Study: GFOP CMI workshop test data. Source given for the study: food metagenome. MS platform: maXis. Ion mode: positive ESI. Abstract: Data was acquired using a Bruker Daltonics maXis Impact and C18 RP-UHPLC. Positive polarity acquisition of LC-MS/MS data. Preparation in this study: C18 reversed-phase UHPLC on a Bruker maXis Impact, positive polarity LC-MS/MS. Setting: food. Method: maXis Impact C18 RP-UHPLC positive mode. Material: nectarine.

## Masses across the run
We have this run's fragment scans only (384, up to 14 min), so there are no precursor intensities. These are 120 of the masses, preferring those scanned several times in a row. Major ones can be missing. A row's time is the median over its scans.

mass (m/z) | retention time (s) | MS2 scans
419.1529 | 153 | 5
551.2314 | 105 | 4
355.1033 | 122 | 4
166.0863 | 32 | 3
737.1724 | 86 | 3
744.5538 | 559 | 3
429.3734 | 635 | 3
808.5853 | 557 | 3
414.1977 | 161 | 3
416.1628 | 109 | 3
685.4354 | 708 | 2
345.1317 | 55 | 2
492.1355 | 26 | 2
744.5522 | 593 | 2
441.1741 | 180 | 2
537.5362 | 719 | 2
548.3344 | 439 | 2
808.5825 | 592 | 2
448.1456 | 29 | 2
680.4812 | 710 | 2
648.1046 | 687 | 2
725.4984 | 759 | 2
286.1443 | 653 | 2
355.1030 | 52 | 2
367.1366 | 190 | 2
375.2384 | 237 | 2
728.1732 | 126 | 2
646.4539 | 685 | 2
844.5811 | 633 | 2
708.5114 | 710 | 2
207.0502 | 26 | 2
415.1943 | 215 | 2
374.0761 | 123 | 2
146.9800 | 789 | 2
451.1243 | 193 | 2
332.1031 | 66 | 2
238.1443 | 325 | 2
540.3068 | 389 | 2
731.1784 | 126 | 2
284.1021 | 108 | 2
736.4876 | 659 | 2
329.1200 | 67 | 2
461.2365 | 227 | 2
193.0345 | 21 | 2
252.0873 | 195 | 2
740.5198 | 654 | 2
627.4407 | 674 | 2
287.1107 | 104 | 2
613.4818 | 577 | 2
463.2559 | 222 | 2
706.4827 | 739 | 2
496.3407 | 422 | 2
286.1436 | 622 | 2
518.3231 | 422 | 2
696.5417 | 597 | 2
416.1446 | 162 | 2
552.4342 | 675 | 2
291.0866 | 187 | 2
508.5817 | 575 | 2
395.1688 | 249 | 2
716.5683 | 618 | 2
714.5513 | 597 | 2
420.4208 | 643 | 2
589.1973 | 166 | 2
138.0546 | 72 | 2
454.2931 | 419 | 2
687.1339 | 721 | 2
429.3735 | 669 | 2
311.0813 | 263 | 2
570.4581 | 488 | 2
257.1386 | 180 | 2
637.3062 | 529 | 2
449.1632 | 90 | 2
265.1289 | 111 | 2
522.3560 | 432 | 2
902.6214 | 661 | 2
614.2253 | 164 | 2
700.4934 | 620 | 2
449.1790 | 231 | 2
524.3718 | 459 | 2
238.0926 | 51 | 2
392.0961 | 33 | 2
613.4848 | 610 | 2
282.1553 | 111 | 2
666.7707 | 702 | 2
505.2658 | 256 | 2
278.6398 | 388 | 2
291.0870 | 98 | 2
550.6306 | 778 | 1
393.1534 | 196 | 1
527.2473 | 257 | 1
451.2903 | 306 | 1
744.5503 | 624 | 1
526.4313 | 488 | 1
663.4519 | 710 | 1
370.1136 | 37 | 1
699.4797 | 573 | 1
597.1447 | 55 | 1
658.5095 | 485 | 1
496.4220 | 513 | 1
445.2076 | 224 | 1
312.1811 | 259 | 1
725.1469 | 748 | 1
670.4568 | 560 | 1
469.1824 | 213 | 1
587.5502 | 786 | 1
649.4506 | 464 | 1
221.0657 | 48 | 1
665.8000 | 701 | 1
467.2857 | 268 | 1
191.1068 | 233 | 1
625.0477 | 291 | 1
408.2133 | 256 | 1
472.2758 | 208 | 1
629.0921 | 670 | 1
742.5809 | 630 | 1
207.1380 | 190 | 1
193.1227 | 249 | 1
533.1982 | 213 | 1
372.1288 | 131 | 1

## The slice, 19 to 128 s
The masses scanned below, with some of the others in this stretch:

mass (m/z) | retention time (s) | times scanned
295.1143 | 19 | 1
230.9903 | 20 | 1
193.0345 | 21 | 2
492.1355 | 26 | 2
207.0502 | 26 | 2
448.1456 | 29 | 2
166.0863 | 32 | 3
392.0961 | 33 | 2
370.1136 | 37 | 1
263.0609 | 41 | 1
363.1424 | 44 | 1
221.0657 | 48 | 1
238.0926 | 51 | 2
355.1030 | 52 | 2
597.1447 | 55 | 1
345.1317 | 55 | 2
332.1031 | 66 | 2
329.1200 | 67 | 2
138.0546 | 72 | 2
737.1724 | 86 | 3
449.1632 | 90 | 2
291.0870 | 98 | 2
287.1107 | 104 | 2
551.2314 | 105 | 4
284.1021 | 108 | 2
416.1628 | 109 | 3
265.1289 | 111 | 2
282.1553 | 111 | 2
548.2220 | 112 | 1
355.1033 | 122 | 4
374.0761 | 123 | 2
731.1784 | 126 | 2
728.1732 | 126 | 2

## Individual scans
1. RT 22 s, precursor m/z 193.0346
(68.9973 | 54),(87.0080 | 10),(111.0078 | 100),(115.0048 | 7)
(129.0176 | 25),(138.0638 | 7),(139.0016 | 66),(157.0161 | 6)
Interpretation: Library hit: Citric acid; C6H8O7; [M+H]+; O=C(O)CC(O)(CC(=O)O)C(=O)O. (Organic acids and derivatives / Carboxylic acids and derivatives).
Annotated peaks: 68.9973 C3HO2+; 87.0080 C3H3O3+; 111.0078 C5H3O3+; 129.0176 C5H5O4+ (loss of CH2O2 + H2O)

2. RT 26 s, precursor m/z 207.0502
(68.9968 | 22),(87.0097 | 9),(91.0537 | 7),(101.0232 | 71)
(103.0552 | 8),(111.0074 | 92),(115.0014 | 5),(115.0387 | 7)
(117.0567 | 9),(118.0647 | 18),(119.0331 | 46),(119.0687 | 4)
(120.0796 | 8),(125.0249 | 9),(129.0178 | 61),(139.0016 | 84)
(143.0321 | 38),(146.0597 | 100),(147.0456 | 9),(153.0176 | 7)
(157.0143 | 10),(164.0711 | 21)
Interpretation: Ion C7H11O7+, likely [M+H]+ of C7H10O7; structure open. (p = 0.96). Class: Carboxylic acids and derivatives.
Chance of each structure for C7H10O7 [M+H]+: 2-hydroxy-2-(2-methoxy-2-oxoethyl)butanedioic acid, COC(=O)CC(O)(CC(=O)O)C(=O)O: 0.35; 3-Hydroxy-3-(methoxycarbonyl)pentanedioic acid, COC(=O)C(O)(CC(=O)O)CC(=O)O: 0.06; other: 0.59
Annotated peaks: 68.9968 C3HO2+; 101.0232 C4H5O3+; 111.0074 C5H3O3+; 115.0387 C5H7O3+ (loss of C2H4O4); 119.0331 C4H7O4+ (loss of C3H4O3); 129.0178 C5H5O4+ (loss of C2H6O3); 153.0176 C7H5O4+ (loss of 3 H2O)

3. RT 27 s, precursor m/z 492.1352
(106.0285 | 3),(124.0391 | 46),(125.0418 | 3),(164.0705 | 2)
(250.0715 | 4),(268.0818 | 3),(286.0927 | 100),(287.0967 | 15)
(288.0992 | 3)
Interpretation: Level 4: C19H26NO14+.
Annotated peaks: 124.0391 C6H6NO2+; 250.0715 C12H12NO5+; 286.0927 C12H16NO7+

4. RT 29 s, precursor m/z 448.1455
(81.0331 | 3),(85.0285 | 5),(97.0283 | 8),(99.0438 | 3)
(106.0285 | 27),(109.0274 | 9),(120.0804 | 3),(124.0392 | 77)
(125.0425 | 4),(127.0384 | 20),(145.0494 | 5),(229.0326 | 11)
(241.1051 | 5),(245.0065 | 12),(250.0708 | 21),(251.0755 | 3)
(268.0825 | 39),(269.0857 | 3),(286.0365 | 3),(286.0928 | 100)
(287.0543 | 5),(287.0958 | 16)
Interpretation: Ion C18H26NO12+, likely [M+H]+ of C18H25NO12; structure open. (p = 0.98).
Chance of each structure for C18H25NO12 [M+H]+: O=C(OCC1OC(OC2(CO)OC(CO)C(O)C2O)C(O)C(O)C1O)c1cccnc1 (in silico): 0.16; O=C(OCC1OC(OC2OC(CO)C(O)C(O)C2O)C(O)C(O)C1O)c1cccnc1 (in silico): 0.05; other: 0.79
Annotated peaks: 85.0285 C4H5O2+; 97.0283 C5H5O2+; 106.0285 C6H4NO+; 109.0274 C6H5O2+; 124.0392 C6H6NO2+; 127.0384 C6H7O3+; 145.0494 C6H9O4+; 250.0708 C12H12NO5+; 268.0825 C12H14NO6+; 286.0928 C12H16NO7+; 287.0543 C15H11O6+

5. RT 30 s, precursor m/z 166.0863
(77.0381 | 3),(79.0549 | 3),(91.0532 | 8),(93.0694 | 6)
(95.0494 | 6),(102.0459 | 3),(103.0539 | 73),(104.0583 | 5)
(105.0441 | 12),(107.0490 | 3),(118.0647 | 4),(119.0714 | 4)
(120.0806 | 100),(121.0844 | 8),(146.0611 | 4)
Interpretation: [M+H]+, C9H11NO2, NC(Cc1ccccc1)C(=O)O, Phenylalanine [level 2]. Class: Organic acids and derivatives / Carboxylic acids and derivatives.
Annotated peaks: 79.0549 C6H7+ (*c1ccccc1); 91.0532 C7H7+ benzyl/tropylium; 93.0694 C7H9+ (*Cc1ccccc1); 95.0494 C6H7O+ (loss of C3H5NO); 103.0539 C8H7+ (loss of CH5NO2); 118.0647 C8H8N+ (loss of CH4O2); 120.0806 C8H10N+ phenylalanine immonium

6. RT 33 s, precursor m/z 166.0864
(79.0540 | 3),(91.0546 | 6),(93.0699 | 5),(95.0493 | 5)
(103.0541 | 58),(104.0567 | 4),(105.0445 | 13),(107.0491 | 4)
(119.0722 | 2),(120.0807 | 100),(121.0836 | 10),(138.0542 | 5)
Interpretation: Neutral formula C9H11NO2 ([M+H]+); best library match Phenylalanine, SMILES NC(Cc1ccccc1)C(=O)O. Belongs to Organic acids and derivatives / Carboxylic acids and derivatives.
Annotated peaks: 79.0540 C6H7+ (*c1ccccc1); 91.0546 C7H7+ benzyl/tropylium; 93.0699 C7H9+ (*Cc1ccccc1); 95.0493 C6H7O+ (loss of C3H5NO); 103.0541 C8H7+ (loss of CH5NO2); 120.0807 C8H10N+ phenylalanine immonium

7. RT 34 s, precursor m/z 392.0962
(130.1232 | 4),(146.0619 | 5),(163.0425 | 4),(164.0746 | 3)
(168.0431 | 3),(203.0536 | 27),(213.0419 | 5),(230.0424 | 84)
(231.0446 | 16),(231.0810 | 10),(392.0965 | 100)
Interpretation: Ion C16H19NNaO9+, likely [M+Na]+ of C16H19NO9; structure open. Another ion of the same compound would help confirm this. (p = 0.84).
Annotated peaks: 203.0536 C8H11O6+; 230.0424 C10H9NNaO4+; 392.0965 precursor

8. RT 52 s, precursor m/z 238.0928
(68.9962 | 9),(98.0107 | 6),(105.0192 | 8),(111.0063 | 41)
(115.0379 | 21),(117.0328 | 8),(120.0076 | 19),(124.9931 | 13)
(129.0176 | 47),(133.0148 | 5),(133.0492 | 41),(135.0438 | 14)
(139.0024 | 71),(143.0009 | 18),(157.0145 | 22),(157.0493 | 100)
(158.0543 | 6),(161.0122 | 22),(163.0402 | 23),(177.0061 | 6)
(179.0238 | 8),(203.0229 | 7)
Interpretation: Composition C8H16NO7+; not identified further. Another ion of the same compound would help confirm this. (p = 0.97).
Annotated peaks: 68.9962 C3HO2+; 115.0379 C5H7O3+; 129.0176 C5H5O4+; 133.0492 C5H9O4+; 157.0493 C7H9O4+

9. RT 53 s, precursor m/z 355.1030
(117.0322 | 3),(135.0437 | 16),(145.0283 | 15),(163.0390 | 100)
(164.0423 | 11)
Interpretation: Level 2: Chlorogenic Acid | C16H18O9 | [M+H]+ | OC1C(O)CC(O)(C(=O)O)CC1OC(=O)C=Cc1ccc(O)c(O)c1 Ambiguous: Cryptochlorogenic acid (O=C(C=Cc1ccc(O)c(O)c1)OC1C(O)CC(O)(C(=O)O)CC1O) fits too. (Organic oxygen compounds / Organooxygen compounds).
Annotated peaks: 135.0437 C8H7O2+; 145.0283 C9H5O2+; 163.0390 C9H7O3+

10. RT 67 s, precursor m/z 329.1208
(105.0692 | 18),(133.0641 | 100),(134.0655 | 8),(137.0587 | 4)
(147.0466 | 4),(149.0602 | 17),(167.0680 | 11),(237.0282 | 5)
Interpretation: Mass differences fit C6H10O5 to 167.0680. By mass alone: 105.0692 C8H9+.

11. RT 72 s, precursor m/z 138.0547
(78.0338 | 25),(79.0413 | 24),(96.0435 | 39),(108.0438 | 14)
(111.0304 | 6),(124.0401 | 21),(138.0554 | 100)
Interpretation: Composition C7H8NO2+; not identified further. (p = 1.00). Class: Pyridines and derivatives.
Annotated peaks: 78.0338 C5H4N+ (loss of C2H4O2); 79.0413 C5H5N+•; 96.0435 C5H6NO+ (loss of C2H2O); 108.0438 C6H6NO+ (loss of CH2O); 111.0304 C5H5NO2+•; 124.0401 C6H6NO2+ (loss of CH2); 138.0554 precursor

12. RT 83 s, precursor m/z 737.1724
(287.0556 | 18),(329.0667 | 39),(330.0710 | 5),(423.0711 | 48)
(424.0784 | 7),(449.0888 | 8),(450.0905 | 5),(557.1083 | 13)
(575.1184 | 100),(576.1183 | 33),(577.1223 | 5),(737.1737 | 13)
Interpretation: Tentatively OCC1OC(Oc2cc3c(O)cc(O)c(C4c5c(O)cc(O)cc5OC(c5ccc(O)c(O)c5)C4O)c3[o+]c2-c2ccc(O)c(O)c2)C(O)C(O)C1O or a related isomer (C36H33O17, [M]+). (p = 0.54).
Annotated peaks: 287.0556 C15H11O6+; 329.0667 C17H13O7+; 423.0711 C22H15O9+; 557.1083 C30H21O11+; 575.1184 C30H23O12+; 737.1737 precursor

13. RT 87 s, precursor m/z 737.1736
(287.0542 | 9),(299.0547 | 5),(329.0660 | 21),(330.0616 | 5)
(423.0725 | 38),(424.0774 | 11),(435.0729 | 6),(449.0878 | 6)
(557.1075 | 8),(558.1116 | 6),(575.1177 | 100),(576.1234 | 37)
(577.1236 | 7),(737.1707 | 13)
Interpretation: Tentatively OCC1OC(Oc2cc3c(O)cc(O)c(C4c5c(O)cc(O)cc5OC(c5ccc(O)c(O)c5)C4O)c3[o+]c2-c2ccc(O)c(O)c2)C(O)C(O)C1O or a related isomer (C36H33O17, [M]+). (p = 0.54).
Annotated peaks: 287.0542 C15H11O6+; 299.0547 C16H11O6+; 329.0660 C17H13O7+; 423.0725 C22H15O9+; 449.0878 C24H17O9+; 557.1075 C30H21O11+; 575.1177 C30H23O12+; 737.1707 precursor

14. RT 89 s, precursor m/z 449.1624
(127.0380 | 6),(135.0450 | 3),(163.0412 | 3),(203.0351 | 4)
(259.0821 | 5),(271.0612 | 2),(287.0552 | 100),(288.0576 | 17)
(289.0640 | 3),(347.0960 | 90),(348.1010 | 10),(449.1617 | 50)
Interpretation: Ion C17H30NaO12+, likely [M+Na]+ of C17H30O12; structure open.

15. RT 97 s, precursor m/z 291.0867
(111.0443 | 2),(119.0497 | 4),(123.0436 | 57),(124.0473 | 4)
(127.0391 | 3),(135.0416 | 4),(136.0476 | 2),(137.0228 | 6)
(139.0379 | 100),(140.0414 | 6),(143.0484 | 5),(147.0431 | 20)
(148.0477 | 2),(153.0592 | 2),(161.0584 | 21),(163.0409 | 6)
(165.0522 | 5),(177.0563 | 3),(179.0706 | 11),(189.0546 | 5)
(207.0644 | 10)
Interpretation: C15H14O6, seen as [M+H]+. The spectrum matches epicatechin, Oc1cc(O)c2c(c1)OC(c1ccc(O)c(O)c1)C(O)C2 (MSI level 2). The spectrum does not separate it from 3`,4,4`,5,7-Pentahydroxyflavan (Oc1cc(O)c2c(c1)OC(c1ccc(O)c(O)c1)CC2O). Compound class: Flavonoids.
Annotated peaks: 111.0443 C6H7O2+; 119.0497 C8H7O+; 123.0436 C7H7O2+; 127.0391 C6H7O3+; 137.0228 C7H5O3+; 139.0379 C7H7O3+; 143.0484 C10H7O+; 147.0431 C9H7O2+; 179.0706 C10H11O3+; 189.0546 C11H9O3+; 207.0644 C11H11O4+ (loss of C4H4O2)

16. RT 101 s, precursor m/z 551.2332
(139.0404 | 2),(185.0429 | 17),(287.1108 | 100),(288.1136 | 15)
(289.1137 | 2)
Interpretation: Ion formula probably C22H40NaO14+. (p = 0.70)

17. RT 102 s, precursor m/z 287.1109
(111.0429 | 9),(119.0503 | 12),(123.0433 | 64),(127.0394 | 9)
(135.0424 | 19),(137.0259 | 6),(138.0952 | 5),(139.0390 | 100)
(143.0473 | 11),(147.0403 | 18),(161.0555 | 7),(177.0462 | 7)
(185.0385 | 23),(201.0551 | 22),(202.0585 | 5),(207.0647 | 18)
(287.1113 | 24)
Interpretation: By mass alone: 139.0390 C7H7O3+.

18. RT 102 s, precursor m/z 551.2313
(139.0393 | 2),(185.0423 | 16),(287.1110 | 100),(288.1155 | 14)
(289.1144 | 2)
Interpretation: Ion formula probably C22H40NaO14+. (p = 0.70).
Annotated peaks: 185.0423 C6H10NaO5+

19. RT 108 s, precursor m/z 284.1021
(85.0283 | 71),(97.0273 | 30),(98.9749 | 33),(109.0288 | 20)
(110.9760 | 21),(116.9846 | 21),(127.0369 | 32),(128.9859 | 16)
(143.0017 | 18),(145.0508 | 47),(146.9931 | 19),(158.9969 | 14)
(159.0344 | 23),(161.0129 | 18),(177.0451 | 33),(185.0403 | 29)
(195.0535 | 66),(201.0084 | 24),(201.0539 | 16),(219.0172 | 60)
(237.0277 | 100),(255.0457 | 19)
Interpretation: By mass alone: 109.0288 C6H5O2+, 85.0283 C4H5O2+.

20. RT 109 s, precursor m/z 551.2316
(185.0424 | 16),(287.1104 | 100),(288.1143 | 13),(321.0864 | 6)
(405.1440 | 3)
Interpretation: Ion formula probably C22H40NaO14+. (p = 0.70).
Annotated peaks: 185.0424 C6H10NaO5+; 287.1104 C11H20NaO7+

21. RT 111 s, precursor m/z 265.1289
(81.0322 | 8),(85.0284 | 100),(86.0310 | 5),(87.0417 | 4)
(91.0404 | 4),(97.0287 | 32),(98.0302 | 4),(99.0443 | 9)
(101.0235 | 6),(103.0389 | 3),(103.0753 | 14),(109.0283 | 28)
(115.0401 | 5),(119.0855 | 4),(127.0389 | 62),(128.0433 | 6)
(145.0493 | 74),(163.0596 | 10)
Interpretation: Ion C11H21O7+, likely [M+H]+ of C11H20O7; structure open. (p = 0.91).
Annotated peaks: 85.0284 C4H5O2+; 97.0287 C5H5O2+; 99.0443 C5H7O2+; 101.0235 C4H5O3+; 103.0753 C5H11O2+; 109.0283 C6H5O2+; 127.0389 C6H7O3+; 145.0493 C6H9O4+; 163.0596 C6H11O5+

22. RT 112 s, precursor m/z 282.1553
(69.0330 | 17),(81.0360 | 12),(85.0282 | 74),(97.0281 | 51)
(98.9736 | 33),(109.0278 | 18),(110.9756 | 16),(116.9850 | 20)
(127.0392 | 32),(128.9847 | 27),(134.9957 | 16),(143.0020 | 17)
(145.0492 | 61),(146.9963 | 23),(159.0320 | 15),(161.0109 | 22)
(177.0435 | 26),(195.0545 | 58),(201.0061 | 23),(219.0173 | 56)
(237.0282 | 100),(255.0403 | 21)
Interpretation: Appears at about the same time as scan 21, and the two masses fit one molecule, C11H20O7, as [M+H]+ there and [M+NH4]+ here. The ion is then C11H24NO7+.

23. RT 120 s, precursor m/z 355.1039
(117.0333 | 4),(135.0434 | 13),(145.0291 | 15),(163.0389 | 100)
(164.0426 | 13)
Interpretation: Level 2: Chlorogenic Acid | C16H18O9 | [M+H]+ | O=C(C=Cc1ccc(O)c(O)c1)OC1CC(O)(C(=O)O)CC(O)C1O Ambiguous: Cryptochlorogenic acid (O=C(C=Cc1ccc(O)c(O)c1)OC1C(O)CC(O)(C(=O)O)CC1O) fits too. (Organic oxygen compounds / Organooxygen compounds).
Annotated peaks: 117.0333 C8H5O+; 135.0434 C8H7O2+; 145.0291 C9H5O2+; 163.0389 C9H7O3+

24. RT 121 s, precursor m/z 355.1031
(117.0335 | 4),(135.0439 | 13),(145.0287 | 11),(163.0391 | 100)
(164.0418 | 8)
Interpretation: Chlorogenic Acid, C16H18O9, [M+H]+, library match (level 2). SMILES O=C(C=Cc1ccc(O)c(O)c1)OC1CC(O)(C(=O)O)CC(O)C1O The isomer Cryptochlorogenic acid (O=C(C=Cc1ccc(O)c(O)c1)OC1C(O)CC(O)(C(=O)O)CC1O) fits about as well. Compound class: Organic oxygen compounds > Organooxygen compounds.
Annotated peaks: 117.0335 C8H5O+; 135.0439 C8H7O2+; 145.0287 C9H5O2+; 163.0391 C9H7O3+

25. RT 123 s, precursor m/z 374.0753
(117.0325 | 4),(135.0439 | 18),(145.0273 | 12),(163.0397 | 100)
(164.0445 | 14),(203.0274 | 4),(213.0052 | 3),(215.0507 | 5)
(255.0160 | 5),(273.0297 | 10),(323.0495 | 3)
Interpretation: Tentative formulas, best first: C13H17N3O8P+, score 0.57. If right, neutral C13H16N3O8P, [M+H]+. Under C13H17N3O8P+: peaks explained: 255.0160 C9H8N2O5P+, 163.0397 C9H7O3+, 145.0273 C9H5O2+, 135.0439 C8H7O2+.

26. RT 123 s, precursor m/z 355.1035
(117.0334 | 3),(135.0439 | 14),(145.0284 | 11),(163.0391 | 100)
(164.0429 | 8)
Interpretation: Level 2: Chlorogenic Acid | C16H18O9 | [M+H]+ | O=C(C=Cc1ccc(O)c(O)c1)OC1CC(O)(C(=O)O)CC(O)C1O The isomer Cryptochlorogenic acid (O=C(C=Cc1ccc(O)c(O)c1)OC1C(O)CC(O)(C(=O)O)CC1O) fits about as well. Compound class: Organooxygen compounds.
Annotated peaks: 117.0334 C8H5O+; 135.0439 C8H7O2+; 145.0284 C9H5O2+; 163.0391 C9H7O3+

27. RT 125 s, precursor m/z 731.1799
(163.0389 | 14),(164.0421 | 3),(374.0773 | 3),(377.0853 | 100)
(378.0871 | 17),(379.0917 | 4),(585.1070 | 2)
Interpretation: Composition C32H36NaO18+; not identified further. (p = 1.00). Class: Organooxygen compounds.
Annotated peaks: 163.0389 C9H7O3+

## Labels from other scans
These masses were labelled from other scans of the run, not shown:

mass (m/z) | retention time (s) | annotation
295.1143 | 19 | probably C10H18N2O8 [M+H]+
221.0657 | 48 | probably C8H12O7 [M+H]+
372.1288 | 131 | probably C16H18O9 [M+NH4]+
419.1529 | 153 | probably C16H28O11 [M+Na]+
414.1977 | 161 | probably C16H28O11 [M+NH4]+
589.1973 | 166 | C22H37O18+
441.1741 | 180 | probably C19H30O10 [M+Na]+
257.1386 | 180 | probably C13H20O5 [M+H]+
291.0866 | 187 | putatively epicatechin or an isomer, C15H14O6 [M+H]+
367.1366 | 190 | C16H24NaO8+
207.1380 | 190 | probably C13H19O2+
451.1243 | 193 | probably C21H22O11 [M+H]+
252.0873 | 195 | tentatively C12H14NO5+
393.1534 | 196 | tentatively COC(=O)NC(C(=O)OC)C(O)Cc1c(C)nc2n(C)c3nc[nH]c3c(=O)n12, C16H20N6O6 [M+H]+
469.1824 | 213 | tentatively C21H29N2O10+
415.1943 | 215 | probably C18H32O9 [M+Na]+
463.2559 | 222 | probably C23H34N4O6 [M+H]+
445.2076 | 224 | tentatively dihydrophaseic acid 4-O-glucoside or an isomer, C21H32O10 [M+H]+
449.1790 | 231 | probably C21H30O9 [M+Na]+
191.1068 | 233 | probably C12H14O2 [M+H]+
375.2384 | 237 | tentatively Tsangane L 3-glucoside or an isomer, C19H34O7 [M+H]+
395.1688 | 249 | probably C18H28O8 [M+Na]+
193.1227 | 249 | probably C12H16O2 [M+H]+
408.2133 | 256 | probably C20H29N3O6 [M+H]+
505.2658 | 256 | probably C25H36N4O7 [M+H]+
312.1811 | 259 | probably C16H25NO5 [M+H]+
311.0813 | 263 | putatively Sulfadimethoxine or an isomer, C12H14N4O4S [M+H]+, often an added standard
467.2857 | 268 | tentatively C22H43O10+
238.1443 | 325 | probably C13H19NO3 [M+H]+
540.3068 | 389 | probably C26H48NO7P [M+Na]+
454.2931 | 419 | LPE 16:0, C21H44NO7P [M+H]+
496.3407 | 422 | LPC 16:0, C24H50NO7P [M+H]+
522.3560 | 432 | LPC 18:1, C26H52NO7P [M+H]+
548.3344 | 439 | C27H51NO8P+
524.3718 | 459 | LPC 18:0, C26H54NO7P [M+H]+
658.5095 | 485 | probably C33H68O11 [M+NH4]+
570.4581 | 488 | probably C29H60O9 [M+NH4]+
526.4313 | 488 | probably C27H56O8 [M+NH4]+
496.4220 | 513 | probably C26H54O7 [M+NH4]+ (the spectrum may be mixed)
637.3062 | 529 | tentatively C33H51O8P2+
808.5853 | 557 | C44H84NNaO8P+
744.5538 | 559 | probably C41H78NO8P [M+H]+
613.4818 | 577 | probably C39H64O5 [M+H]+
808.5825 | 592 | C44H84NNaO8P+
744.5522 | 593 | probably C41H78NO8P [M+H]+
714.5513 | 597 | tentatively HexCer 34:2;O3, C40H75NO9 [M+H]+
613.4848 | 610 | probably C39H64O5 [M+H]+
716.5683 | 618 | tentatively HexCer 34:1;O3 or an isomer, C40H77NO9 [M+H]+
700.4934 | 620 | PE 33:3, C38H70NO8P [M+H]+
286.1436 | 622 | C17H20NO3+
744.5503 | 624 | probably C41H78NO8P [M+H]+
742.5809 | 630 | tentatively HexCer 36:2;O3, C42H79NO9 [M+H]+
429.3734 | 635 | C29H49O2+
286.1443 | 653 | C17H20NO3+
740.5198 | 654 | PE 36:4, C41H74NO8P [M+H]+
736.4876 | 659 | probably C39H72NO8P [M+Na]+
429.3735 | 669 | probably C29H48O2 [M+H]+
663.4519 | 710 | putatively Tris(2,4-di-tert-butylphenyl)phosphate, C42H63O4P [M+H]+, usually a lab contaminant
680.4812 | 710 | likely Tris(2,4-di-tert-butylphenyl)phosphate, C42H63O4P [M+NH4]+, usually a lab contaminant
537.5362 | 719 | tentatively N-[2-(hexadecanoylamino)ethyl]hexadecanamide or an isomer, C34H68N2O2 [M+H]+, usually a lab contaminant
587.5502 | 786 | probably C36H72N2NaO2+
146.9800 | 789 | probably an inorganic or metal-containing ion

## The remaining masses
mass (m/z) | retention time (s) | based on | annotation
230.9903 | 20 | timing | probably [M+K]+ of the molecule that gives 193.0345 (putatively Citric acid)
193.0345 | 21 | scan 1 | putatively Citric acid, C6H8O7 [M+H]+
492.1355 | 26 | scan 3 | C19H26NO14+
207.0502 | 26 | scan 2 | probably C7H10O7 [M+H]+
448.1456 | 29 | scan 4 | probably C18H25NO12 [M+H]+
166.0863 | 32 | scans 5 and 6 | putatively Phenylalanine, C9H11NO2 [M+H]+
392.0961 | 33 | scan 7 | probably C16H19NO9 [M+Na]+
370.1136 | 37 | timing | probably [M+H]+ of the molecule that gives 392.0961 (C16H19NO9)
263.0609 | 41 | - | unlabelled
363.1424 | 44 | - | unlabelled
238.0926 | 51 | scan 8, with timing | probably [M+NH4]+ of the molecule that gives 221.0657 (C8H12O7)
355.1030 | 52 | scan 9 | putatively Chlorogenic Acid or an isomer, C16H18O9 [M+H]+
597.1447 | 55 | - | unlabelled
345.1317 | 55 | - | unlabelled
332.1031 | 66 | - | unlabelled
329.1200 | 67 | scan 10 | unlabelled
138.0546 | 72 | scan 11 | C7H8NO2+
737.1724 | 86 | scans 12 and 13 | tentatively OCC1OC(Oc2cc3c(O)cc(O)c(C4c5c(O)cc(O)cc5OC(c5ccc(O)c(O)c5)C4O)c3[o+]c2-c2ccc(O)c(O)c2)C(O)C(O)C1O or an isomer, C36H33O17 [M]+
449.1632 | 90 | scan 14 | probably C17H30O12 [M+Na]+
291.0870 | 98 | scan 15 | putatively epicatechin or an isomer, C15H14O6 [M+H]+
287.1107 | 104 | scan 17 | unlabelled
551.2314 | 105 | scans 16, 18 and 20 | tentatively C22H40NaO14+
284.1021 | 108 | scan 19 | unlabelled
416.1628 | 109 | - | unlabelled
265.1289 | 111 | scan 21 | probably C11H20O7 [M+H]+
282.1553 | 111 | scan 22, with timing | probably [M+NH4]+ of the molecule that gives 265.1289 (C11H20O7)
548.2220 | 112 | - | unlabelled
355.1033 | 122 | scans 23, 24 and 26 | putatively Chlorogenic Acid or an isomer, C16H18O9 [M+H]+
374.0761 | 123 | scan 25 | unlabelled
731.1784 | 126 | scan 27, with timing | probably [2M+Na]+ of the molecule that gives 372.1288 (C16H18O9)
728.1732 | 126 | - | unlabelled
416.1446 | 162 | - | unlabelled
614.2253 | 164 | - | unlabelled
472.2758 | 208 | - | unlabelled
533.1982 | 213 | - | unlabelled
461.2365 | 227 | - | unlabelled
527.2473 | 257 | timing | probably [M+Na]+ of the molecule that gives 505.2658 (C25H36N4O7)
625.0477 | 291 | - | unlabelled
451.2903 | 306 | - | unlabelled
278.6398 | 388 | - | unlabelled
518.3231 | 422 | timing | probably [M+Na]+ of the molecule that gives 496.3407 (LPC 16:0)
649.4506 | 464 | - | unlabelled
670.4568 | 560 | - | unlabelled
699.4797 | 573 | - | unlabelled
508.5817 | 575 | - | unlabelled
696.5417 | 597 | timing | probably [M+H-H2O]+ of the molecule that gives 714.5513 (tentatively HexCer 34:2;O3)
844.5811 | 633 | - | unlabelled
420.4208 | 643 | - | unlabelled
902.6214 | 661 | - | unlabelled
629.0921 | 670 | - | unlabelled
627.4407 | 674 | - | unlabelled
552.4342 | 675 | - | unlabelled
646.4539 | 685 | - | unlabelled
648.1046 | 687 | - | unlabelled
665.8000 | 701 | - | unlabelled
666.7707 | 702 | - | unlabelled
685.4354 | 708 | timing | probably [M+Na]+ of the molecule that gives 663.4519 (putatively Tris(2,4-di-tert-butylphenyl)phosphate), usually a lab contaminant
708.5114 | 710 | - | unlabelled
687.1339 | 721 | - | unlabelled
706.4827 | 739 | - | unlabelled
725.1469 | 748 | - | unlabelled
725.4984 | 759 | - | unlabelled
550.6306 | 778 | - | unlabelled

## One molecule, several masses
- At 21 s, 2 masses probably come from one molecule, putatively Citric acid (C6H8O7): 193.0345 [M+H]+ and 230.9903 [M+K]+.
- At 33 s, 2 masses probably come from one molecule, C16H19NO9: 392.0961 [M+Na]+ and 370.1136 [M+H]+.
- At 48 s, 2 masses probably come from one molecule, C8H12O7: 221.0657 [M+H]+ and 238.0926 [M+NH4]+.
- At 111 s, 2 masses probably come from one molecule, C11H20O7: 265.1289 [M+H]+ and 282.1553 [M+NH4]+.
- At 131 s, 2 masses probably come from one molecule, C16H18O9: 372.1288 [M+NH4]+ and 731.1784 [2M+Na]+.
- At 256 s, 2 masses probably come from one molecule, C25H36N4O7: 505.2658 [M+H]+ and 527.2473 [M+Na]+.
- At 422 s, 2 masses probably come from one molecule, LPC 16:0 (C24H50NO7P): 496.3407 [M+H]+ and 518.3231 [M+Na]+.
- At 597 s, 2 masses probably come from one molecule, tentatively HexCer 34:2;O3 (C40H75NO9): 714.5513 [M+H]+ and 696.5417 [M+H-H2O]+.
- At 710 s, 2 masses probably come from one molecule, putatively Tris(2,4-di-tert-butylphenyl)phosphate (C42H63O4P), usually a lab contaminant: 663.4519 [M+H]+ and 685.4354 [M+Na]+.